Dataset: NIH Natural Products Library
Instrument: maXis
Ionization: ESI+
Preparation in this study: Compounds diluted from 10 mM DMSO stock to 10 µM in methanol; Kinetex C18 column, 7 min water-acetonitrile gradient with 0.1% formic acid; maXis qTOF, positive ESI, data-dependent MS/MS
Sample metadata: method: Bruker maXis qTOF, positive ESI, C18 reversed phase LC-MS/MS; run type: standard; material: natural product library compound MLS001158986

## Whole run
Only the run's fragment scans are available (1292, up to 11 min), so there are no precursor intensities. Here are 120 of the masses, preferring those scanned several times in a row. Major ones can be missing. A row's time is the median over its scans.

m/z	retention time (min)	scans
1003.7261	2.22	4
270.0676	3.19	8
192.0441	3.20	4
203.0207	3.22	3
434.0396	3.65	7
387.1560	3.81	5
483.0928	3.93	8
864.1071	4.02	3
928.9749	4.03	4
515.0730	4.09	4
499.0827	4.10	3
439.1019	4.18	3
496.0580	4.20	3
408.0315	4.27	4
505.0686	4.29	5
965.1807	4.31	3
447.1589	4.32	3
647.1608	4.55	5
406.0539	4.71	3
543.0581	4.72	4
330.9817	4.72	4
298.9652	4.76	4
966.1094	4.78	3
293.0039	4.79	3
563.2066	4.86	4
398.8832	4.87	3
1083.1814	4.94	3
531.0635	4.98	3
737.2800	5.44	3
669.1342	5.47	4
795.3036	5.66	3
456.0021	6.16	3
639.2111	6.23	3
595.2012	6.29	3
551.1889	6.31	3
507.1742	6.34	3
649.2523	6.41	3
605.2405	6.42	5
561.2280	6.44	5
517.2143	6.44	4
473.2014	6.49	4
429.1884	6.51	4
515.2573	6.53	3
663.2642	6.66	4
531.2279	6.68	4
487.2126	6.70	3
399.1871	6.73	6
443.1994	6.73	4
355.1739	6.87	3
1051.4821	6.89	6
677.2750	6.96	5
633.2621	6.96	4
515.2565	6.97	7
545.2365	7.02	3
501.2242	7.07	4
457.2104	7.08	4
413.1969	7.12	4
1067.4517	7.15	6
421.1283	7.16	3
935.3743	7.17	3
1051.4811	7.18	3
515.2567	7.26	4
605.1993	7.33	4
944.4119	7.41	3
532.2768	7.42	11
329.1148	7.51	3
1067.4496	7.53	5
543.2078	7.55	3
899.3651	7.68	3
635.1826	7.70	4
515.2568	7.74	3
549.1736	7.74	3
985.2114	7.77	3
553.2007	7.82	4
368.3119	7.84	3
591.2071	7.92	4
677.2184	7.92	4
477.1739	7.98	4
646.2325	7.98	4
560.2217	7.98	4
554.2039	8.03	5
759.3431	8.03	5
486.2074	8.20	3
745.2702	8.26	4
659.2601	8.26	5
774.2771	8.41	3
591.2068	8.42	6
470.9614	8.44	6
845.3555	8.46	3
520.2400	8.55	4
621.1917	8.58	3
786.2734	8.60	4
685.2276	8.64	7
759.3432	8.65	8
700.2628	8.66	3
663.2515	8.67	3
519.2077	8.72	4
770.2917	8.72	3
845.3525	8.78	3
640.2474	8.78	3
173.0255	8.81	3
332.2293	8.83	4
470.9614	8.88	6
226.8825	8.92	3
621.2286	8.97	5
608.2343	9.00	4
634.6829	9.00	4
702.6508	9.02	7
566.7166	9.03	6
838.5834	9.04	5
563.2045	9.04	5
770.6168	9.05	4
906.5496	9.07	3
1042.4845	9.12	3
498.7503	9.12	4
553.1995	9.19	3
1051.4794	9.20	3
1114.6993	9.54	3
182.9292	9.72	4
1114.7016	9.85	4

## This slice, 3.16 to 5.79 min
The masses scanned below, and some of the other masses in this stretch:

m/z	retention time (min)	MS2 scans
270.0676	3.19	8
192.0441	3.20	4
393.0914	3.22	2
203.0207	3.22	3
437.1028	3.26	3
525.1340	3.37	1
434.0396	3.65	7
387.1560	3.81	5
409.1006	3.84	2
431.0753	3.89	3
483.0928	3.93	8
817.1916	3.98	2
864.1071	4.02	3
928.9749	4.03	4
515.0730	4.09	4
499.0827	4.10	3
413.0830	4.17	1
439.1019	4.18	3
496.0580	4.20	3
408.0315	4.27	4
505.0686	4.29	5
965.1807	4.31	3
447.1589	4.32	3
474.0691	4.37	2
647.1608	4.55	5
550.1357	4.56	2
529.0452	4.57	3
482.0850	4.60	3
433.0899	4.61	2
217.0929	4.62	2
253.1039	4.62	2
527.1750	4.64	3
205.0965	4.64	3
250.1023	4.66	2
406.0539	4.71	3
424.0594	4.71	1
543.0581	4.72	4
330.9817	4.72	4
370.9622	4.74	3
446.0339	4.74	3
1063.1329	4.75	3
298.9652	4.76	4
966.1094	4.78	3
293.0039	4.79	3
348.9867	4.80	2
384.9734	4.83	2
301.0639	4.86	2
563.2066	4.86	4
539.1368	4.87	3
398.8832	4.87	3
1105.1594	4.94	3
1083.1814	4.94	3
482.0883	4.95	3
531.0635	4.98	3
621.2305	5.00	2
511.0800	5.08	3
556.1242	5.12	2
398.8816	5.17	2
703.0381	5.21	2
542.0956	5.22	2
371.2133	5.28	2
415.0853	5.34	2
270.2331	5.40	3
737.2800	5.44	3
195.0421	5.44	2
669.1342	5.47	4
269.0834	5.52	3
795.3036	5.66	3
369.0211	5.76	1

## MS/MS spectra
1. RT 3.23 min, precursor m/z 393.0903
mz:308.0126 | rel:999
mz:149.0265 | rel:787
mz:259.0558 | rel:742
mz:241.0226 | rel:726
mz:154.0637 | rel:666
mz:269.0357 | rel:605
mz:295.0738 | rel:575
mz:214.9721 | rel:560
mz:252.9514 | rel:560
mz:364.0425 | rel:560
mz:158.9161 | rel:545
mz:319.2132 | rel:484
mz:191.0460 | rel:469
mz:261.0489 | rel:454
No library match. Formula: undetermined. Neutral losses: C5H8O4 to 261.0489.

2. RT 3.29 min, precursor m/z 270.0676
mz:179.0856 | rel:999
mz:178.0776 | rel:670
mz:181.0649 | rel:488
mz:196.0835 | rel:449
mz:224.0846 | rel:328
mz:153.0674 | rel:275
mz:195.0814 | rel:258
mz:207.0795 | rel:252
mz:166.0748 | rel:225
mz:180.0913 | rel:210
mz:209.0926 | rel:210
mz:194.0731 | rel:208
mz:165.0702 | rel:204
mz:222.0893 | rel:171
Best ion formula, uncertain: C16H13ClNO+.
Fragment ions:
  165.0702 = C13H9+
  179.0856 = C14H11+
  181.0649 = C13H9O+
  195.0814 = C14H11O+
  207.0795 = C15H11O+
  222.0893 = C15H12NO+

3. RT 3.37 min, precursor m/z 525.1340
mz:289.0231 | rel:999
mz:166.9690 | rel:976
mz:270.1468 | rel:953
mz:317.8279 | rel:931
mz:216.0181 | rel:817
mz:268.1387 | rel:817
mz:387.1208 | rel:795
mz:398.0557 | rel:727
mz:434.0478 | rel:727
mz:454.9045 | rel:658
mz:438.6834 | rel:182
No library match. Formula candidates: C22H25N2O13+, score 0.15.

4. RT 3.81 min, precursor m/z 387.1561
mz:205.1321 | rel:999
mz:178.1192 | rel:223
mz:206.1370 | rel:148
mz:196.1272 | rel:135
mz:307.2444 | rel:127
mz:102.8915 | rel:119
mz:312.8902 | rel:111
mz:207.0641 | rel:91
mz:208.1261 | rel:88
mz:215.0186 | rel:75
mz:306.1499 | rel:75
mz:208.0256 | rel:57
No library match. Formula candidates: C20H23N2O6+, score 0.10.

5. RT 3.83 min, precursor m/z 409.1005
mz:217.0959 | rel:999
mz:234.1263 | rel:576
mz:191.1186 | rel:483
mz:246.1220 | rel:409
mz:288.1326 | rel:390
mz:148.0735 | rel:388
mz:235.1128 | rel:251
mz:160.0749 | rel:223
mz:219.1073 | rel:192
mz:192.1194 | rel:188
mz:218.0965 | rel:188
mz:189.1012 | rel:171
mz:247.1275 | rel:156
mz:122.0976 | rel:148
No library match. Formula candidates: C17H21N4O4S2+, score 0.09. Low-mass fragments fit 122.0976 C8H12N+.

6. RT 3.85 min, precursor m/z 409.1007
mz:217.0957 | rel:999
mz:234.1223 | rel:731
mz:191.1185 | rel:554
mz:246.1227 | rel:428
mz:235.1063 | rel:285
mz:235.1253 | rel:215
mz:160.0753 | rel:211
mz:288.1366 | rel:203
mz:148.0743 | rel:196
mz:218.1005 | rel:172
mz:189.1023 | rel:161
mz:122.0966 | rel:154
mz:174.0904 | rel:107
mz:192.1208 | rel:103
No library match. Formula candidates: C17H21N4O4S2+, score 0.10.

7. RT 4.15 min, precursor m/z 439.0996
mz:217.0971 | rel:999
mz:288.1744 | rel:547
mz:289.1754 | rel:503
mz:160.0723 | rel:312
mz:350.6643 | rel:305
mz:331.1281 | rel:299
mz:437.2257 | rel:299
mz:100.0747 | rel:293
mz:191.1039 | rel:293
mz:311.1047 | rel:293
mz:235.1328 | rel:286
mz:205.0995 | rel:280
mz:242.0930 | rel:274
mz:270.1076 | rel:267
Best ion formula, uncertain: C21H20NaO9+.

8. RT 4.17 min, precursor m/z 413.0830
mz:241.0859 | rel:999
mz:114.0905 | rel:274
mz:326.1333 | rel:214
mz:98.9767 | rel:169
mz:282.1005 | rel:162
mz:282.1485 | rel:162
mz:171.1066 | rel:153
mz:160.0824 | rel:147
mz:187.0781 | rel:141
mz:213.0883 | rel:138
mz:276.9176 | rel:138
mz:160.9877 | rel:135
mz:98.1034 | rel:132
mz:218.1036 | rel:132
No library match. Formula candidates: C20H18ClN4O2S+, score 0.13.

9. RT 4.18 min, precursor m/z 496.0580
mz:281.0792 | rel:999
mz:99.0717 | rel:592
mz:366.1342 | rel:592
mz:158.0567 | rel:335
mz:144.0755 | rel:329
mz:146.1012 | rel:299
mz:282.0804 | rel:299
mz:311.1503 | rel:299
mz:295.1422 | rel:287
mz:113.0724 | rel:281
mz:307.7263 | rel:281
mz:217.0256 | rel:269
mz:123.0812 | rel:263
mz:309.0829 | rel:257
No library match. Formula: undetermined. Low-mass fragments fit 144.0755 C5H10N3O2+, 113.0724 C5H9N2O+.

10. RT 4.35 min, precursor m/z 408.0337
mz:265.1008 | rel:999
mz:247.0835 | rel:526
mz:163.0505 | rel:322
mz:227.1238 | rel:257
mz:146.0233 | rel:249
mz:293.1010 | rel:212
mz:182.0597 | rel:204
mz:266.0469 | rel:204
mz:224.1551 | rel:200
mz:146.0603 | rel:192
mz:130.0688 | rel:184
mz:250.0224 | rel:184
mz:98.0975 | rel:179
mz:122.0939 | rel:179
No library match. Formula: undetermined. Low-mass fragments fit 98.0975 C6H12N+.

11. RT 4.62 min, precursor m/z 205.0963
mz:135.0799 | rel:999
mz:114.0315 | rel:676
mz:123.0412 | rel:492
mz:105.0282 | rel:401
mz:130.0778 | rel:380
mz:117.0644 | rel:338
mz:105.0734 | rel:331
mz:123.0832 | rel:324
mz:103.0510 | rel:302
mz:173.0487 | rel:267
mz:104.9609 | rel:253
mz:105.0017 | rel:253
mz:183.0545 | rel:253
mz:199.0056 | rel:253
Best ion formula, uncertain: C11H13N2O2+. Much of the strong signal is not assigned to this ion.

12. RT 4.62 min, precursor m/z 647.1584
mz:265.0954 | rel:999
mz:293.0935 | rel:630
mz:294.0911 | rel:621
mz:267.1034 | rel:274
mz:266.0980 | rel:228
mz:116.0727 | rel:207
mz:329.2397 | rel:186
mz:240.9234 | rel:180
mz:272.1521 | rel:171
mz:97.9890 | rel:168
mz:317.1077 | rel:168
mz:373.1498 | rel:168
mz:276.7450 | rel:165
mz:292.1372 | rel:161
Best ion formula, uncertain: C28H32NaO16+.
Fragment ions:
  265.0954 = C10H17O8+
  267.1034 = C17H15O3+
  317.1077 = C10H21O11+

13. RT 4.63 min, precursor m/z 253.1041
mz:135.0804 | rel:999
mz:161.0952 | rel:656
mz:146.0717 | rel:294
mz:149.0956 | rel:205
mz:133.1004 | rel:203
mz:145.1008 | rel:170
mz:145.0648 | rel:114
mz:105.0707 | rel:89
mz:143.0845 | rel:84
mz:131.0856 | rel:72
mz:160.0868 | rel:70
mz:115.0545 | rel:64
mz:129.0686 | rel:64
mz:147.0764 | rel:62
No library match. Formula candidates: C13H17O5+, score 0.18.

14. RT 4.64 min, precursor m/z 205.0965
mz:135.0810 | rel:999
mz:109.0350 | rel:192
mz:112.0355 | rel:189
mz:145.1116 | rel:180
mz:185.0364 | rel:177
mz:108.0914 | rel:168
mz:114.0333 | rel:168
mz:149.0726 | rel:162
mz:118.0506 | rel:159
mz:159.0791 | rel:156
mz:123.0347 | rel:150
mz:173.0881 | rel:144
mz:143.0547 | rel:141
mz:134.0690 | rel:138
Best ion formula, uncertain: C11H13N2O2+. Much of the strong signal is not assigned to this ion.

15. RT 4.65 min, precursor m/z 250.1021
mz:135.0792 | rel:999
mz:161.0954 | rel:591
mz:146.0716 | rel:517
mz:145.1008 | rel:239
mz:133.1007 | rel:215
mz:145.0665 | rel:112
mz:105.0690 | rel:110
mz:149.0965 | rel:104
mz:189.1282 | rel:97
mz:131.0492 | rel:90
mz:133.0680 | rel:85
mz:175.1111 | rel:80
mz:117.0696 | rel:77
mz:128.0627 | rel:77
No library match. Formula candidates: C12H16N3OS+, score 0.14.

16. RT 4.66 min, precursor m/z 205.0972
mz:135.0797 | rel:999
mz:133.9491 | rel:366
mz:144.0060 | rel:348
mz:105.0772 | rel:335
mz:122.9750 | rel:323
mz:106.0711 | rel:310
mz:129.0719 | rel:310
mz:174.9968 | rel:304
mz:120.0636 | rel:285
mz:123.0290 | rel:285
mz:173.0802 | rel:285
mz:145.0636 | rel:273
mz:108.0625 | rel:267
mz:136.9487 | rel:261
Best ion formula, uncertain: C11H13N2O2+. Much of the strong signal is not assigned to this ion.

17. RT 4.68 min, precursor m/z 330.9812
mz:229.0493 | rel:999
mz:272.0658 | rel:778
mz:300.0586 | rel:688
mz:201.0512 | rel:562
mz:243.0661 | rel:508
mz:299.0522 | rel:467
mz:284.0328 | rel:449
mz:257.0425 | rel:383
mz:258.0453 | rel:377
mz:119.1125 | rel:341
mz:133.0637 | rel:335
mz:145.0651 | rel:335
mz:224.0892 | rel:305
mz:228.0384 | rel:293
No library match. Formula: undetermined.

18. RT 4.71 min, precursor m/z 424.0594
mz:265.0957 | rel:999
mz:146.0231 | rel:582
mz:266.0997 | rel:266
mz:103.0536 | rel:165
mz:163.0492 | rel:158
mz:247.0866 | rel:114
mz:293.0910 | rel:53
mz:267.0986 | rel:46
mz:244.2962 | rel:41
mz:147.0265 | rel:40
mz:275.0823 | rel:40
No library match. Formula candidates: C14H19NO12P+, score 0.11.

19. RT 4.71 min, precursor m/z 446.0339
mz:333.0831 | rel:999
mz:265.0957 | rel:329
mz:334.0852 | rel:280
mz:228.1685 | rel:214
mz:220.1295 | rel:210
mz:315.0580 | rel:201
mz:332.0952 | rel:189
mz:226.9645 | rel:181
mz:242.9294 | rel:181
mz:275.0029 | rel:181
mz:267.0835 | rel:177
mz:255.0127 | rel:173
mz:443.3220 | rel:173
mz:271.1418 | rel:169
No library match. Formula candidates: C11H18N3O12P2+, score 0.12.

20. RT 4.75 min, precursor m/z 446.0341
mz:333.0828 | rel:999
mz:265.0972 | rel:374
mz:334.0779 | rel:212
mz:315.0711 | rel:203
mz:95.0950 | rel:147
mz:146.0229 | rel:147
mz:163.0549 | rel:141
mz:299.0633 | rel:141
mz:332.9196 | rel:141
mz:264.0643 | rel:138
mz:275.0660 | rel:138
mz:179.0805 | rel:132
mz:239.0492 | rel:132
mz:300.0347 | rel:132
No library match. Formula candidates: C11H18N3O12P2+, score 0.11.

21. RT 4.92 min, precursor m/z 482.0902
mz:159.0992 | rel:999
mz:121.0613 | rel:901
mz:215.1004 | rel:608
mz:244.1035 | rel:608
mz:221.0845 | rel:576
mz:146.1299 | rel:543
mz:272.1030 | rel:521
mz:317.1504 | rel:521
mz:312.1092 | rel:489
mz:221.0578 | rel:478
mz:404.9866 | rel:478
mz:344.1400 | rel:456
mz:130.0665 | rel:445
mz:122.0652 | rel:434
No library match. Formula: undetermined. Low-mass fragments fit 146.1299 C6H16N3O+.

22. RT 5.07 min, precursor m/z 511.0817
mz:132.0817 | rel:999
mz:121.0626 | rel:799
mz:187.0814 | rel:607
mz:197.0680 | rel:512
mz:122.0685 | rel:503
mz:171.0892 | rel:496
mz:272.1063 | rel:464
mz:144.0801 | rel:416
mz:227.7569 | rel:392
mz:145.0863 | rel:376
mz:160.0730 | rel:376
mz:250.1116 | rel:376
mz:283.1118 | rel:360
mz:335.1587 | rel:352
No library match. Formula candidates: C21H23N2O9S2+, score 0.09.

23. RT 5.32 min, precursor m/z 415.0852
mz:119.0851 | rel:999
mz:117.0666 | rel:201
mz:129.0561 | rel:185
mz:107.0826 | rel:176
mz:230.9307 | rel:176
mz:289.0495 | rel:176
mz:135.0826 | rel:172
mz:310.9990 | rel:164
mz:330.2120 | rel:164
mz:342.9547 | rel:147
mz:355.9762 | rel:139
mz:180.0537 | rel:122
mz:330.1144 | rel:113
Tentatively Vorasidenib, CC(Nc1nc(NC(C)C(F)(F)F)nc(-c2cccc(Cl)n2)n1)C(F)(F)F (C14H13ClF6N6, [M+H]+). A better scan would help confirm this.
Chance of each structure for C14H13ClF6N6 [M+H]+:
  0.54 Vorasidenib, CC(Nc1nc(NC(C)C(F)(F)F)nc(-c2cccc(Cl)n2)n1)C(F)(F)F
  0.46 not listed
Fragment ions:
  119.0851 = C9H11+
  129.0561 = C4H6FN4+

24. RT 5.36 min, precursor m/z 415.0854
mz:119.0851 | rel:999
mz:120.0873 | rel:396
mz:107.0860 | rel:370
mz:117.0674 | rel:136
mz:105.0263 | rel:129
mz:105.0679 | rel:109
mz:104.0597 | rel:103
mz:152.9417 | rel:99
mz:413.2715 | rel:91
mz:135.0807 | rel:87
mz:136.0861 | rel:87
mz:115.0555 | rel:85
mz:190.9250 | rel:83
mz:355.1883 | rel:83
Tentatively Vorasidenib, CC(Nc1nc(NC(C)C(F)(F)F)nc(-c2cccc(Cl)n2)n1)C(F)(F)F (C14H13ClF6N6, [M+H]+). A better scan would help confirm this.
Chance of each structure for C14H13ClF6N6 [M+H]+:
  0.54 Vorasidenib, CC(Nc1nc(NC(C)C(F)(F)F)nc(-c2cccc(Cl)n2)n1)C(F)(F)F
  0.46 not listed
Fragment ions:
  105.0263 = C3H3F2N2+
  107.0860 = C8H11+
  115.0555 = C9H7+
  119.0851 = C9H11+
  136.0861 = C7H10N3+

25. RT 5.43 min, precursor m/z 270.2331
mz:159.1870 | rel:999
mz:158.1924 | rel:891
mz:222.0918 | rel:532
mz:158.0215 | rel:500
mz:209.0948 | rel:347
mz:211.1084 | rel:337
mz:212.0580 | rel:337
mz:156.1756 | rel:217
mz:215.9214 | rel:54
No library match. Formula: undetermined. Low-mass fragments fit 159.1870 C9H23N2+.

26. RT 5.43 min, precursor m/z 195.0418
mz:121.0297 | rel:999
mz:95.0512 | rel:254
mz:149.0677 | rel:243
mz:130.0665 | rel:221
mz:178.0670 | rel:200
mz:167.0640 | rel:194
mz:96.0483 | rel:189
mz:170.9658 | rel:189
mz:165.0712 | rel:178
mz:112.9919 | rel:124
Tentatively Menadione, CC1=CC(=O)c2ccccc2C1=O (C11H8O2, [M+Na]+). Much of the strong signal is not assigned to this ion.

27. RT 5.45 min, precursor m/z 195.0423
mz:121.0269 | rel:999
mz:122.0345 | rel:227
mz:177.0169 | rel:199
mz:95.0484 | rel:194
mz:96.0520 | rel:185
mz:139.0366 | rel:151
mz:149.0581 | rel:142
Best ion formula, uncertain: C11H8NaO2+.

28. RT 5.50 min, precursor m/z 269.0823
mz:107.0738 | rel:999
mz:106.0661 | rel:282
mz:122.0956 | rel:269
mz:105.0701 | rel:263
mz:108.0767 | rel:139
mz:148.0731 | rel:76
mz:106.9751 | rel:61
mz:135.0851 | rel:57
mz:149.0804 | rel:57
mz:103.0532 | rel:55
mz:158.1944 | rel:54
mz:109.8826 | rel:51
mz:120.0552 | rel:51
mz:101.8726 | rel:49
Best ion formula, uncertain: C16H13O4+. A better scan would help confirm this. Much of the strong signal is not assigned to this ion.

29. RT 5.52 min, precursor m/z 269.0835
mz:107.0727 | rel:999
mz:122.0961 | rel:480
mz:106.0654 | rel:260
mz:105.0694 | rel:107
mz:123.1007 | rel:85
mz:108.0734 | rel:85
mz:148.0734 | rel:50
Best ion formula, uncertain: C16H13O4+. A better scan would help confirm this. Much of the strong signal is not assigned to this ion.

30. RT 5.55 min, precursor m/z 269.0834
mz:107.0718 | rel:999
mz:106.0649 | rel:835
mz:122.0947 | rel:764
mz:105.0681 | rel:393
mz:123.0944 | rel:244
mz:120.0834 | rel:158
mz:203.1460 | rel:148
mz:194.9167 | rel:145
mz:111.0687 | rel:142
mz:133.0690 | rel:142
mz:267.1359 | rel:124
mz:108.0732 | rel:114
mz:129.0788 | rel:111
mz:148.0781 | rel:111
Best ion formula, uncertain: C16H13O4+. A better scan would help confirm this. Much of the strong signal is not assigned to this ion.

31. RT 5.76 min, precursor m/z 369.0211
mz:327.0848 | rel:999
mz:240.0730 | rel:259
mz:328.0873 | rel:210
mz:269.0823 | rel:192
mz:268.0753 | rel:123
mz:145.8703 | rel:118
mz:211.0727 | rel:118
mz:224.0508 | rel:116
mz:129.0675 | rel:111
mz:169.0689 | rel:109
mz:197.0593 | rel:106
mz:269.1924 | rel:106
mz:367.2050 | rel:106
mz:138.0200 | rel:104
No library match. Formula: undetermined.

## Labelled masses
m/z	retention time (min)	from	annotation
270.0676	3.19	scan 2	tentatively C16H13ClNO+
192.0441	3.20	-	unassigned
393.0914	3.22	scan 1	unassigned
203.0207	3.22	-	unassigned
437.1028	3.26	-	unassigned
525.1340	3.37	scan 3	unassigned
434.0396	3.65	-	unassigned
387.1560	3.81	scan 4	unassigned
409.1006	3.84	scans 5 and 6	unassigned
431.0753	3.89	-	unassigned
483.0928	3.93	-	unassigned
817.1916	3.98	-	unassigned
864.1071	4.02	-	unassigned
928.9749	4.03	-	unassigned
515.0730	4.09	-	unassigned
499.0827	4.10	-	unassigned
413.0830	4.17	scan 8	unassigned
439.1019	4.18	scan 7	tentatively C21H20NaO9+
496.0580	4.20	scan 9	unassigned
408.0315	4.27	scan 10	unassigned
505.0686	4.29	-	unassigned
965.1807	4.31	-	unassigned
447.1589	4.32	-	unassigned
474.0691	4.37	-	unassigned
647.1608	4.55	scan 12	tentatively C28H32NaO16+
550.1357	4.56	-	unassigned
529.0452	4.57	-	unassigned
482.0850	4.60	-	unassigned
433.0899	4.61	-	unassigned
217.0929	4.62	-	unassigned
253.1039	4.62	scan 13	unassigned
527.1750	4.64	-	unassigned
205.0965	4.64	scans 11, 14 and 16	tentatively C11H13N2O2+ (the spectrum may be mixed)
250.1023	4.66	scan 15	unassigned
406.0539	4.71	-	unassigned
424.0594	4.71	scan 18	unassigned
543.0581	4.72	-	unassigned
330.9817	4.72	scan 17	unassigned
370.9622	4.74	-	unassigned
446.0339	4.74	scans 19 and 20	unassigned
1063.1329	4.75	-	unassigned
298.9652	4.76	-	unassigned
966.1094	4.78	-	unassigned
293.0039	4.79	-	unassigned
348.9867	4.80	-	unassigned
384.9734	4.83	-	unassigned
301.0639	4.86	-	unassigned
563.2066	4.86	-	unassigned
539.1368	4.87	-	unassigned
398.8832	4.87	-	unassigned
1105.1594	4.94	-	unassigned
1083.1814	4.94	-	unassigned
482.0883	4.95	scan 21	unassigned
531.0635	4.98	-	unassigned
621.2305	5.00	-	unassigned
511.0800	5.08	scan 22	unassigned
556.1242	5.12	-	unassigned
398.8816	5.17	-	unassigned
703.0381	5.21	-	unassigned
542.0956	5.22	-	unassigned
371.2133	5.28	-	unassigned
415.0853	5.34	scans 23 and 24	tentatively Vorasidenib, C14H13ClF6N6 [M+H]+
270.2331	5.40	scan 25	unassigned
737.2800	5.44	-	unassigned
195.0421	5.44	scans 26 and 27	tentatively Menadione, C11H8O2 [M+Na]+ (the spectrum may be mixed)
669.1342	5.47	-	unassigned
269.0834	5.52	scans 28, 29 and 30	tentatively C16H13O4+ (the spectrum may be mixed)
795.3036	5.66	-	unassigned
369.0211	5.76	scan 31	unassigned